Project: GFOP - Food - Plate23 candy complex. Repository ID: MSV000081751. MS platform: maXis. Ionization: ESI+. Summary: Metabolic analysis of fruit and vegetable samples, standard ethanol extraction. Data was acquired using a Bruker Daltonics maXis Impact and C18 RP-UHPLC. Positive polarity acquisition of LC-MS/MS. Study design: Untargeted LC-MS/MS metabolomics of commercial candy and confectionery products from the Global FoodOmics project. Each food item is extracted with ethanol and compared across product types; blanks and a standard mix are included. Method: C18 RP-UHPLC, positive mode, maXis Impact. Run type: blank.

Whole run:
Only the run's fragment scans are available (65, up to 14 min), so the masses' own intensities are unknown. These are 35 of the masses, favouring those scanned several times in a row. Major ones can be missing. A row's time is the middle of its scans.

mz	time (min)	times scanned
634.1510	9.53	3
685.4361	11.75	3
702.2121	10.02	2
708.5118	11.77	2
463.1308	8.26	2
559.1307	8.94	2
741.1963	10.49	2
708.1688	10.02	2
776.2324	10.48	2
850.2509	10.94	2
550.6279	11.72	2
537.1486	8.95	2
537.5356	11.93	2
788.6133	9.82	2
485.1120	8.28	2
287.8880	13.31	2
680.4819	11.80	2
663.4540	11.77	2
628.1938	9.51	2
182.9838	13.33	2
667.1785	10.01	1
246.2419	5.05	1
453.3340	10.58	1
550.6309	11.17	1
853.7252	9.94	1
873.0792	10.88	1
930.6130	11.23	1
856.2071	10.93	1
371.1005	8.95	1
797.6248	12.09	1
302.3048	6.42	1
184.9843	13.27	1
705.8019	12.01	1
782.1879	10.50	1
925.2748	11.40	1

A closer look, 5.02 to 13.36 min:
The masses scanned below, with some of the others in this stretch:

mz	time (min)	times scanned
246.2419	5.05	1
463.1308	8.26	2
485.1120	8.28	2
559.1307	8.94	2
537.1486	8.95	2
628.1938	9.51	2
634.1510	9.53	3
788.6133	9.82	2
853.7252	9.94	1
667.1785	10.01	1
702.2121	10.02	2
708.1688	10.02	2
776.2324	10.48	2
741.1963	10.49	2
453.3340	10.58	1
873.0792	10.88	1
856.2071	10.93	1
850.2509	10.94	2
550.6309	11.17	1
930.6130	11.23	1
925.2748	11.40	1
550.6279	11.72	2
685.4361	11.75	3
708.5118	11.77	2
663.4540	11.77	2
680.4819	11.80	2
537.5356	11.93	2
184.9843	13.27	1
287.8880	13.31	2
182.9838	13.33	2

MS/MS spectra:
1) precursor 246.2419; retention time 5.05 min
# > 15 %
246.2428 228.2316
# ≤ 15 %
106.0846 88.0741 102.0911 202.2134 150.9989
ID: Ion formula C14H32NO2+; adduct and structure open. This scan alone may not settle the call.
Structure candidates, most likely first: 2-[decyl(2-hydroxyethyl)amino]ethanol, CCCCCCCCCCN(CCO)CCO as [M+H]+: 39% | Myristic acid, CCCCCCCCCCCCCC(=O)O as [M+NH4]+: 11% | something else: 50%
Assigned peaks: 102.0911 C5H12NO+ | 228.2316 C14H30NO+ (H2O lost) | 246.2428 precursor

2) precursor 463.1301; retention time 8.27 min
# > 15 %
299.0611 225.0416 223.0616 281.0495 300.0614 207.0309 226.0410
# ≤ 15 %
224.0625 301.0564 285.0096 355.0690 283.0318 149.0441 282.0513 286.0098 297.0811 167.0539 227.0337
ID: No formula scored well. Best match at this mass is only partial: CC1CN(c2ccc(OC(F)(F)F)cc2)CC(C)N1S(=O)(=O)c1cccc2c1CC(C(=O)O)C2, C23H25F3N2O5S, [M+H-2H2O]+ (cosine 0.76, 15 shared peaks).

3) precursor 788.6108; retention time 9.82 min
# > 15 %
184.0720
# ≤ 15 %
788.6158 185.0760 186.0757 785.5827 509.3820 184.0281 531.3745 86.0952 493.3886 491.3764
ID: Likely the lipid PC 36:1 (C44H86NO8P, [M+H]+). This scan alone may not settle the call.
Assigned peaks: 184.0720 C5H15NO4P+ | 788.6158 precursor

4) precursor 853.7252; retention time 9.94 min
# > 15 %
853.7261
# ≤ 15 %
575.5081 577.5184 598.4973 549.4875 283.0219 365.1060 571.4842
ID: Tentative composition C53H98NaO6+.

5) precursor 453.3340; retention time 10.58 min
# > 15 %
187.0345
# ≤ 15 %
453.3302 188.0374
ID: Tentative composition C28H46NaO3+. Another ion of the same compound would help confirm this. Much of the strong signal is not assigned to this ion.

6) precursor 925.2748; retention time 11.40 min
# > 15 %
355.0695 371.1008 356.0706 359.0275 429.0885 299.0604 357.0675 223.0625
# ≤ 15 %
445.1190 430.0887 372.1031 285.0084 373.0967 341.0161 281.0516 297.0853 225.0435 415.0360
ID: Reads as siloxane background ion.

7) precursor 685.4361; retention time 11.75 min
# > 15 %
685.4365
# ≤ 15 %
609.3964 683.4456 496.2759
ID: Tentative composition C42H63NaO4P+. Another ion of the same compound would help confirm this.

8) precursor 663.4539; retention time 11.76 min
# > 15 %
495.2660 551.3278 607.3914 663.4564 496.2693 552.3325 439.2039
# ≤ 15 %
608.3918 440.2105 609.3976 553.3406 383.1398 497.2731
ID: [M+H]+ of Tris(2,4-di-tert-butylphenyl)phosphate (C42H63O4P); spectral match. CC(C)(C)c1ccc(OP(=O)(Oc2ccc(C(C)(C)C)cc2C(C)(C)C)Oc2ccc(C(C)(C)C)cc2C(C)(C)C)c(C(C)(C)C)c1. Belongs to Organic acids and derivatives / Organic phosphoric acids and derivatives.
Assigned peaks: 383.1398 C22H24O4P+ | 439.2039 C26H32O4P+ | 495.2660 C30H40O4P+ | 551.3278 C34H48O4P+ | 553.3406 C34H50O4P+ | 607.3914 C38H56O4P+ (C4H8 lost) | 663.4564 precursor

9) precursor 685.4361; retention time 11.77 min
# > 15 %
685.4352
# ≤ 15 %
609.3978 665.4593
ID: Comes out with scan 8, and together they fit one molecule, C42H63O4P, as [M+H]+ there and [M+Na]+ here. So this ion is probably C42H63NaO4P+.

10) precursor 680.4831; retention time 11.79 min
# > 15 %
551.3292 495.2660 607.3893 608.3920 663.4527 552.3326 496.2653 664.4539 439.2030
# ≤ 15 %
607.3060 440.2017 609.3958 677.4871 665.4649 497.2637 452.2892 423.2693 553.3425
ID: Appears at about the same time as scan 8, and the two masses fit one molecule, C42H63O4P, as [M+H]+ there and [M+NH4]+ here. Likely Tris(2,4-di-tert-butylphenyl)phosphate, CC(C)(C)c1ccc(OP(=O)(Oc2ccc(C(C)(C)C)cc2C(C)(C)C)Oc2ccc(C(C)(C)C)cc2C(C)(C)C)c(C(C)(C)C)c1 (C42H63O4P, [M+NH4]+). Likely class: Organic phosphoric acids and derivatives.
Structure candidates for C42H63O4P [M+NH4]+, most likely first: Tris(2,4-di-tert-butylphenyl)phosphate, CC(C)(C)c1ccc(OP(=O)(Oc2ccc(C(C)(C)C)cc2C(C)(C)C)Oc2ccc(C(C)(C)C)cc2C(C)(C)C)c(C(C)(C)C)c1: 80% | something else: 20%
Assigned peaks: 439.2030 C26H32O4P+ | 452.2892 C25H43NO4P+ | 495.2660 C30H40O4P+ | 551.3292 C34H48O4P+ | 553.3425 C34H50O4P+ | 607.3893 C38H56O4P+ (C4H11N lost) | 663.4527 C42H64O4P+ (NH3 lost)

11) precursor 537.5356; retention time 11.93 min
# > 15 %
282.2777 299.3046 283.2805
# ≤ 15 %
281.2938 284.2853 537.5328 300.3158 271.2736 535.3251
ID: [M+H]+ of C34H68N2O2; a weak lead is N-[2-(hexadecanoylamino)ethyl]hexadecanamide, CCCCCCCCCCCCCCCC(=O)NCCNC(=O)CCCCCCCCCCCCCCC or something close to it. Likely class: Fatty Acyls.
Assigned peaks: 281.2938 C18H37N2+ | 282.2777 C18H36NO+ | 299.3046 C18H39N2O+ | 537.5328 precursor

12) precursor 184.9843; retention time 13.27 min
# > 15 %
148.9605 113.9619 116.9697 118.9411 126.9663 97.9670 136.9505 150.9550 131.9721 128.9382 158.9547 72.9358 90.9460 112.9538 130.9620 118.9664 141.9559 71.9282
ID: Reads as inorganic or metal-containing ion.

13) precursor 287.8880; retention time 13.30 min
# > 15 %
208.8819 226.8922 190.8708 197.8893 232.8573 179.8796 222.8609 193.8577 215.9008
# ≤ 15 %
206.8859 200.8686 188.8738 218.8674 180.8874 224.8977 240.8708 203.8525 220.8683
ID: Reads as inorganic or metal-containing ion.

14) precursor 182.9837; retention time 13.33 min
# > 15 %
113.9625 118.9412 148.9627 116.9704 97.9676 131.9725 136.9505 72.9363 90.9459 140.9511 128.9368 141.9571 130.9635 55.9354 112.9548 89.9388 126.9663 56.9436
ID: Reads as inorganic or metal-containing ion.

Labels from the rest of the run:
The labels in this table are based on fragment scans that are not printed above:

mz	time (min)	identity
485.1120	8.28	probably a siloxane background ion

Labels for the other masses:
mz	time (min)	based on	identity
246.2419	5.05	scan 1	probably C14H32NO2+
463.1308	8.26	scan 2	unknown
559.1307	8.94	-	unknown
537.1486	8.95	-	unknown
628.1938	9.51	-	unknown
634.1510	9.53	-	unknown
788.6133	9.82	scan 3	likely PC 36:1, C44H86NO8P [M+H]+
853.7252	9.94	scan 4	tentatively C53H98NaO6+
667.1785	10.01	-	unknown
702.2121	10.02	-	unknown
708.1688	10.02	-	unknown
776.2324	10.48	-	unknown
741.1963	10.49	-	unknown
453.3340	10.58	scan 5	tentatively C28H46NaO3+ (the spectrum may be mixed)
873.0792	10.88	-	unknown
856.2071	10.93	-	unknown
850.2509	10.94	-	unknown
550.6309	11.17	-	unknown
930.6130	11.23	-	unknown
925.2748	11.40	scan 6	probably a siloxane background ion
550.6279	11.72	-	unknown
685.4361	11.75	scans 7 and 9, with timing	probably [M+Na]+ of the molecule that gives 663.4540 (putatively Tris(2,4-di-tert-butylphenyl)phosphate), usually a lab contaminant
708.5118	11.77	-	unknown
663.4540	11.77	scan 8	putatively Tris(2,4-di-tert-butylphenyl)phosphate, C42H63O4P [M+H]+, usually a lab contaminant
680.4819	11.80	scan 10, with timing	probably [M+NH4]+ of the molecule that gives 663.4540 (putatively Tris(2,4-di-tert-butylphenyl)phosphate), usually a lab contaminant
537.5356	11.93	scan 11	tentatively N-[2-(hexadecanoylamino)ethyl]hexadecanamide or an isomer, C34H68N2O2 [M+H]+, usually a lab contaminant
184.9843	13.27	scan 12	probably an inorganic or metal-containing ion
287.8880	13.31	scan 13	probably an inorganic or metal-containing ion
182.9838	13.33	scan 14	probably an inorganic or metal-containing ion

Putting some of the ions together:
- At 11.77 min, 3 masses probably come from one molecule, putatively Tris(2,4-di-tert-butylphenyl)phosphate (C42H63O4P), usually a lab contaminant: 663.4540 [M+H]+, 685.4361 [M+Na]+ and 680.4819 [M+NH4]+.